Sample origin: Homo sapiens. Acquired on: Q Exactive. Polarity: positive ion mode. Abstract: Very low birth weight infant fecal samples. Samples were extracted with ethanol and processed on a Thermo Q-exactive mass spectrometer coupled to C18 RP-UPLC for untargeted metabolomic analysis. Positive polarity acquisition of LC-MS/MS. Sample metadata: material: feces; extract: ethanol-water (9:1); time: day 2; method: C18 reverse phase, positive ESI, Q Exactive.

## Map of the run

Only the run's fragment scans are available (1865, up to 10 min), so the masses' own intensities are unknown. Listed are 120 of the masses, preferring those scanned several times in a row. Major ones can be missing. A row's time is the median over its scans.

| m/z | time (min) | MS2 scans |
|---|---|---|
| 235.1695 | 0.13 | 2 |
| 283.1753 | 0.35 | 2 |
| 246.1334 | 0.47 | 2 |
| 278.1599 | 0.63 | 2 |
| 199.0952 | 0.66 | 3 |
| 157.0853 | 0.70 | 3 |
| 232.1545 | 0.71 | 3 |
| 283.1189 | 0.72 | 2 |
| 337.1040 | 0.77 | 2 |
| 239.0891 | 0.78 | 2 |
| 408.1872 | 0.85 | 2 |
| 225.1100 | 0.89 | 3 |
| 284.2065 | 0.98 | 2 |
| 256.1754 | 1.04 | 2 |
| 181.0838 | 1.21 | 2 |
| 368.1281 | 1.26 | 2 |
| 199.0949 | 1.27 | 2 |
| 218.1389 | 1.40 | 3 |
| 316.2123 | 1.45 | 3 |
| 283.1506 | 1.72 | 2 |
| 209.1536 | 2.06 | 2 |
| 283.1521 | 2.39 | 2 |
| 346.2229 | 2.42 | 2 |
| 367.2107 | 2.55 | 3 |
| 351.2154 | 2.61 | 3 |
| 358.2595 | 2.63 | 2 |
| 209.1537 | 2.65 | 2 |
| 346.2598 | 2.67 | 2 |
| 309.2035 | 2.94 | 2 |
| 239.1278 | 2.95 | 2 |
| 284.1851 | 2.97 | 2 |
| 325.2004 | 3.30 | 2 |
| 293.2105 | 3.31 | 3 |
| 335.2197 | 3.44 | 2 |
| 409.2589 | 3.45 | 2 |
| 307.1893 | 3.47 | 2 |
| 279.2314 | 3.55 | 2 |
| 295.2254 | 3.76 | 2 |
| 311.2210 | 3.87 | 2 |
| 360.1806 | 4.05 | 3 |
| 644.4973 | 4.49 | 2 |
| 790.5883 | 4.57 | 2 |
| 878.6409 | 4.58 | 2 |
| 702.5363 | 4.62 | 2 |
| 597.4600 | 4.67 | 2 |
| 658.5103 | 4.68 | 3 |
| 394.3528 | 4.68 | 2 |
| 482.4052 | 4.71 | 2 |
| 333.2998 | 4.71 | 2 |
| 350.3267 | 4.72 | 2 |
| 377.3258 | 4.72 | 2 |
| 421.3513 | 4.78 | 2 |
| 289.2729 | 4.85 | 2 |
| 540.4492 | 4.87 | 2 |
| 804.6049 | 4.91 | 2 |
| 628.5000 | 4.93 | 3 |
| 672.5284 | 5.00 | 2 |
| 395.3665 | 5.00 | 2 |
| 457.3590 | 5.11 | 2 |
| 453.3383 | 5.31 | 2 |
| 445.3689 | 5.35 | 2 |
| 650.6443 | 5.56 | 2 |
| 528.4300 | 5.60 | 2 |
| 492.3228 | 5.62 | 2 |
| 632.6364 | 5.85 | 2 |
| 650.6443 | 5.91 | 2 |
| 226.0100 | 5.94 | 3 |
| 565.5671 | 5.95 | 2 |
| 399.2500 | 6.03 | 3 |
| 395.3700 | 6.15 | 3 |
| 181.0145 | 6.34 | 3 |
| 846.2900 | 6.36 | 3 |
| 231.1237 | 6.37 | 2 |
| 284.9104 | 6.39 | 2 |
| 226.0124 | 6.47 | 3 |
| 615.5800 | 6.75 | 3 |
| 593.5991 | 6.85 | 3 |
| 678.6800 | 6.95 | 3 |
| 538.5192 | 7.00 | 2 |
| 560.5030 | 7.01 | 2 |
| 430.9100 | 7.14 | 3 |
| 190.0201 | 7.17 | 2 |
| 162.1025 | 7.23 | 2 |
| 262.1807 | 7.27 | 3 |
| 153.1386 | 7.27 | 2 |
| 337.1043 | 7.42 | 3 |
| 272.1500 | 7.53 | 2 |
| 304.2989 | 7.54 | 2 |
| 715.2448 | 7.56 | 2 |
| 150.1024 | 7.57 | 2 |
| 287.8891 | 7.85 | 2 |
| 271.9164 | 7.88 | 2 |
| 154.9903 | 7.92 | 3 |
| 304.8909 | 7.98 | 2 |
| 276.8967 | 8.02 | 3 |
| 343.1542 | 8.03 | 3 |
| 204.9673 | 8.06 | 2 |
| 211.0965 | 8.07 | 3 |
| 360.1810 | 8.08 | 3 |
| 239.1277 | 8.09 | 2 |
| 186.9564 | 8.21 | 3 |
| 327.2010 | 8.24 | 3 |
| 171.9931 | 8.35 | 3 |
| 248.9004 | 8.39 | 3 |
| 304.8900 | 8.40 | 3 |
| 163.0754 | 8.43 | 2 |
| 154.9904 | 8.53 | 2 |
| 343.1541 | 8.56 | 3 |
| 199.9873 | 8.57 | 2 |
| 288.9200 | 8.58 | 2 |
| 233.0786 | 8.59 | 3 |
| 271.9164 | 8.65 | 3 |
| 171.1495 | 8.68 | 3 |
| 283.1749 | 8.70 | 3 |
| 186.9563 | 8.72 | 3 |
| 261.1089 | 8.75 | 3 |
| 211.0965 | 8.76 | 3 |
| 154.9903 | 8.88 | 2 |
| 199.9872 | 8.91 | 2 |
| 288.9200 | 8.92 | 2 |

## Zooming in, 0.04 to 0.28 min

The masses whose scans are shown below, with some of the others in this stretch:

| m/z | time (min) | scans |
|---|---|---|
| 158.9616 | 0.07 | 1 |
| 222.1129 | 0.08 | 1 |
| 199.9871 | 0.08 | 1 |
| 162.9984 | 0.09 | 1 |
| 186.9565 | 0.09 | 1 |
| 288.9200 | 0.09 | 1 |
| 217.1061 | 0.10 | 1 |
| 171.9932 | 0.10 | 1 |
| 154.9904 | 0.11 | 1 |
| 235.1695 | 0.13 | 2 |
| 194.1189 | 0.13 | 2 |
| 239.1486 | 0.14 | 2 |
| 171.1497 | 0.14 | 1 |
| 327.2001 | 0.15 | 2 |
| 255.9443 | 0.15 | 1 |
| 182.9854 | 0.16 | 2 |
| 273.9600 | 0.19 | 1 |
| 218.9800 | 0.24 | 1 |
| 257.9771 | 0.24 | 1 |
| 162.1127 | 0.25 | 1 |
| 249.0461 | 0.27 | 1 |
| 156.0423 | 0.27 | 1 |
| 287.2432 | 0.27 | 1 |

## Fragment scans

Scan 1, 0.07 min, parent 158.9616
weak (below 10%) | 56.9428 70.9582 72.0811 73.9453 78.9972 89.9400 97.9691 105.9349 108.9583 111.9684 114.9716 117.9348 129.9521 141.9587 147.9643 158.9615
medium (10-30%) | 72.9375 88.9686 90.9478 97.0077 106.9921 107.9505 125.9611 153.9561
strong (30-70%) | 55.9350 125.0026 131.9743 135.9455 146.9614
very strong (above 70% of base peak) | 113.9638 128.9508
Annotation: Likely salt cluster ion.

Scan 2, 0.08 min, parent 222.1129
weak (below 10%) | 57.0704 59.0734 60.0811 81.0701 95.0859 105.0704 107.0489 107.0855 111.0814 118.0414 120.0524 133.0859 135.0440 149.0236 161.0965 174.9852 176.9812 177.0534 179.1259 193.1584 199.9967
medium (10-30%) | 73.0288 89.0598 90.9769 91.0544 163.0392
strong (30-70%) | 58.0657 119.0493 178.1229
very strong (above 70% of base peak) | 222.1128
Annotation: Ion formula probably C12H16NO3+.
Assigned peaks:
- 58.0657: C3H8N+ loss of C9H8O3
- 73.0288: C3H5O2+ loss of C9H11NO
- 91.0544: C7H7+ loss of C5H9NO3
- 119.0493: C8H7O+ loss of C4H9NO2
- 135.0440: C8H7O2+ loss of C4H9NO
- 149.0236: C8H5O3+ loss of C4H11N
- 161.0965: C11H13O+ loss of CH3NO2
- 163.0392: C9H7O3+ loss of C3H9N
- 178.1229: C11H16NO+ loss of CO2
- 222.1128: C12H16NO3+ precursor

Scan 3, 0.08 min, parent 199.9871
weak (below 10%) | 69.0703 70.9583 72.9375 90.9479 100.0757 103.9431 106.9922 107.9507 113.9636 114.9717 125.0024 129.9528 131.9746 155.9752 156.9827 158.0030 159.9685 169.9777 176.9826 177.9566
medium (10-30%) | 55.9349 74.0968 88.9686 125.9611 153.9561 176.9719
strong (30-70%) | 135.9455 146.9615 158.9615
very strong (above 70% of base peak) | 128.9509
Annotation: Likely inorganic or metal-containing ion.

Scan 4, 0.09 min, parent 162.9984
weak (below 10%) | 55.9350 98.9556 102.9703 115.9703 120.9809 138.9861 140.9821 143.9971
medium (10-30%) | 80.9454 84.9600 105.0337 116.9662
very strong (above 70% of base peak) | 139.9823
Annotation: Likely inorganic or metal-containing ion.

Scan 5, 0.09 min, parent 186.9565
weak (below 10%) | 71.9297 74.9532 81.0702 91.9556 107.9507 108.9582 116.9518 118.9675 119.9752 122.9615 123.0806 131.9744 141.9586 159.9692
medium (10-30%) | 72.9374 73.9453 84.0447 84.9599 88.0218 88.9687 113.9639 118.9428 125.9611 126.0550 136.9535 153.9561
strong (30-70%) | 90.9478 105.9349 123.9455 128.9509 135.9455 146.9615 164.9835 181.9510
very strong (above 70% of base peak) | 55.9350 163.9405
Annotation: Likely inorganic or metal-containing ion.

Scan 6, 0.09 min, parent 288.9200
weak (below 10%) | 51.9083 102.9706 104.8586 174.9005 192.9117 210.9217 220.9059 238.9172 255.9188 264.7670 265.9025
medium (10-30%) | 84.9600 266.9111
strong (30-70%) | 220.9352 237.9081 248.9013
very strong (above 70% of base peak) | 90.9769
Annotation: Likely inorganic or metal-containing ion.

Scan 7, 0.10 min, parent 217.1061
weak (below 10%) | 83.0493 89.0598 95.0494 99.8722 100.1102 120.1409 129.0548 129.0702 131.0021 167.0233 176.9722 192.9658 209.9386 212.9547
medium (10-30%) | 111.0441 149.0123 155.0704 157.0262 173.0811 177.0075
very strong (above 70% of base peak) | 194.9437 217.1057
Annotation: Ion formula C10H17O5+; adduct and structure open. This scan alone may not settle the call.

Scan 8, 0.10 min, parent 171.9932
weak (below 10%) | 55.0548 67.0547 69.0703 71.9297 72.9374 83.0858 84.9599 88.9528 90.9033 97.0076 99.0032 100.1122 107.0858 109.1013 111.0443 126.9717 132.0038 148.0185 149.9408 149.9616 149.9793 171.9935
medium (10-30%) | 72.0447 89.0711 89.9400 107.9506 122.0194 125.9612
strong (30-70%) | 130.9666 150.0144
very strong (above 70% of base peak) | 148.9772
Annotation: Likely inorganic or metal-containing ion.

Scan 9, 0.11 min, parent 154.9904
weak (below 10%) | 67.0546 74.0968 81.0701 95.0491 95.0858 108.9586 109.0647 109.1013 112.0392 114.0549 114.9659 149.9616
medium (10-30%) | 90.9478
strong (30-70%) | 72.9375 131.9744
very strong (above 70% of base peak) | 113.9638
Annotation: Likely inorganic or metal-containing ion.

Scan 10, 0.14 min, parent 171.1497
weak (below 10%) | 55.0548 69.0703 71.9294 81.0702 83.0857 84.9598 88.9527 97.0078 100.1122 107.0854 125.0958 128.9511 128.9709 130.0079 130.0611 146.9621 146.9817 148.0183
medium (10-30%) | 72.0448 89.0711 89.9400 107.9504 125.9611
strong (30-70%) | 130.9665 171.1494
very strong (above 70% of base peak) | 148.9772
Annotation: Ion formula probably C9H19N2O+. Much of the strong signal is not assigned to this ion.

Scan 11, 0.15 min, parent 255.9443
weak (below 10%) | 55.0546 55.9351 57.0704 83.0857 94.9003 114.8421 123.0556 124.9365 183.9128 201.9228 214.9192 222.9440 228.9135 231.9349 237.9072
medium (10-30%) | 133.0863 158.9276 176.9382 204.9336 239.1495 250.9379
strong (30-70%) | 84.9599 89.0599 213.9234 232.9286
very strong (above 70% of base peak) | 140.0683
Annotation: Likely inorganic or metal-containing ion.

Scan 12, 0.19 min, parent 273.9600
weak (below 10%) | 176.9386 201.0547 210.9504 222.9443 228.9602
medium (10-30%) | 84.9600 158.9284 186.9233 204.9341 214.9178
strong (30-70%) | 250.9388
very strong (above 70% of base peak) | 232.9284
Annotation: Likely inorganic or metal-containing ion.

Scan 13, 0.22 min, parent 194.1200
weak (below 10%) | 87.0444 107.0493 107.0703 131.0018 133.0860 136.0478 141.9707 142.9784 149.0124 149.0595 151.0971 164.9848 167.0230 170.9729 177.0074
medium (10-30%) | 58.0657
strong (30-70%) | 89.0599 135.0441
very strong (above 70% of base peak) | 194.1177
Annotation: Ion C11H16NO2+, likely [M+H]+ of C11H15NO2; structure open.
Possible structures for C11H15NO2 [M+H]+ (probability):
- 20% Butyl 4-aminobenzoate, CCCCOC(=O)c1ccc(N)cc1
- 4% pentyl pyridine-4-carboxylate, CCCCCOC(=O)c1ccncc1
- 76% other
Assigned peaks:
- 58.0657: C3H8N+ loss of C8H8O2
- 87.0444: C4H7O2+ loss of C7H9N
- 107.0493: C7H7O+ loss of C4H9NO
- 135.0441: C8H7O2+ loss of C3H9N
- 194.1177: C11H16NO2+ precursor

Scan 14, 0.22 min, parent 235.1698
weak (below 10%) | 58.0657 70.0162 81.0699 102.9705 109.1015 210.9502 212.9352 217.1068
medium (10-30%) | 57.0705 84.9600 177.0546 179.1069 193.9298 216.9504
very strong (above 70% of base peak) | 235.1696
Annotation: Ion formula probably C15H23O2+.

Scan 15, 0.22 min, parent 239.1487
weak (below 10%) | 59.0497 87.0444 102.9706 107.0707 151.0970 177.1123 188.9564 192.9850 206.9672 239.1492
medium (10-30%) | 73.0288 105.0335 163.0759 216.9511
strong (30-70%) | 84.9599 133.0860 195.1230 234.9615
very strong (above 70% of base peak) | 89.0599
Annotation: Tentatively pentaethylene glycol, OCCOCCOCCOCCOCCO (C10H22O6, [M+H]+). Likely class: Organooxygen compounds.
Possible structures for C10H22O6 [M+H]+ (probability):
- 69% pentaethylene glycol, OCCOCCOCCOCCOCCO
- 31% other
Assigned peaks:
- 59.0497: C3H7O+ loss of C7H16O5
- 73.0288: C3H5O2+
- 89.0599: C4H9O2+ loss of C6H14O4
- 105.0335: C7H5O+
- 133.0860: C6H13O3+ loss of C4H10O3
- 195.1230: C8H19O5+ loss of C2H4O
- 239.1492: C10H23O6+ precursor

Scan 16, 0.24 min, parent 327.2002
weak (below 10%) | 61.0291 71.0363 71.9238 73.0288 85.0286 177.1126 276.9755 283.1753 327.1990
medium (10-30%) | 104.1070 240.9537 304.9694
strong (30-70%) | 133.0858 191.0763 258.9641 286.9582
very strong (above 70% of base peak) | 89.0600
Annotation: Ion formula probably C14H31O8+. This scan alone may not settle the call.

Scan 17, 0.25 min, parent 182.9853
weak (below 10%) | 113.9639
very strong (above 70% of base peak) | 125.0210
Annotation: Probably not a sample metabolite as such: iron adduct ion, FeC5H7N2O2+. This scan alone may not settle the call.

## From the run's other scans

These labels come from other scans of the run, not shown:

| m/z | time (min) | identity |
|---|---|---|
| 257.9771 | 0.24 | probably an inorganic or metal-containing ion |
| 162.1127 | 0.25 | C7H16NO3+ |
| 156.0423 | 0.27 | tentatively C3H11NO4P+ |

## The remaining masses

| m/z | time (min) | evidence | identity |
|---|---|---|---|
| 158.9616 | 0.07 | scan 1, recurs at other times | probably a salt cluster ion (perhaps background, or a peak's tail) |
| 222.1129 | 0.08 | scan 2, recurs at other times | tentatively C12H16NO3+ (perhaps background, or a peak's tail) |
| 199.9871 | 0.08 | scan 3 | probably an inorganic or metal-containing ion |
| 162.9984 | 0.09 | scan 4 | probably an inorganic or metal-containing ion |
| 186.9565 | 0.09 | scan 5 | probably an inorganic or metal-containing ion |
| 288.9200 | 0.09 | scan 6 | probably an inorganic or metal-containing ion |
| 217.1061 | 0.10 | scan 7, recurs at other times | probably C10H17O5+ (perhaps background, or a peak's tail) |
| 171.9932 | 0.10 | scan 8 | probably an inorganic or metal-containing ion |
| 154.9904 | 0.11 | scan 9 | probably an inorganic or metal-containing ion |
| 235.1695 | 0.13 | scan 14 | tentatively C15H23O2+ |
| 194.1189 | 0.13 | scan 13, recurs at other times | probably C11H15NO2 [M+H]+ (perhaps background, or a peak's tail) |
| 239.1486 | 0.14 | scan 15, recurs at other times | tentatively pentaethylene glycol, C10H22O6 [M+H]+, usually a lab contaminant (perhaps background, or a peak's tail) |
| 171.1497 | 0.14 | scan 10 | tentatively C9H19N2O+ (the spectrum may be mixed) |
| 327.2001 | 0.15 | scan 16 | tentatively C14H31O8+ |
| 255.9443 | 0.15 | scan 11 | probably an inorganic or metal-containing ion |
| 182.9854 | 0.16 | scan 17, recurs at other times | probably an iron adduct ion (perhaps background, or a peak's tail) |
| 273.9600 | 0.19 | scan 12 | probably an inorganic or metal-containing ion |
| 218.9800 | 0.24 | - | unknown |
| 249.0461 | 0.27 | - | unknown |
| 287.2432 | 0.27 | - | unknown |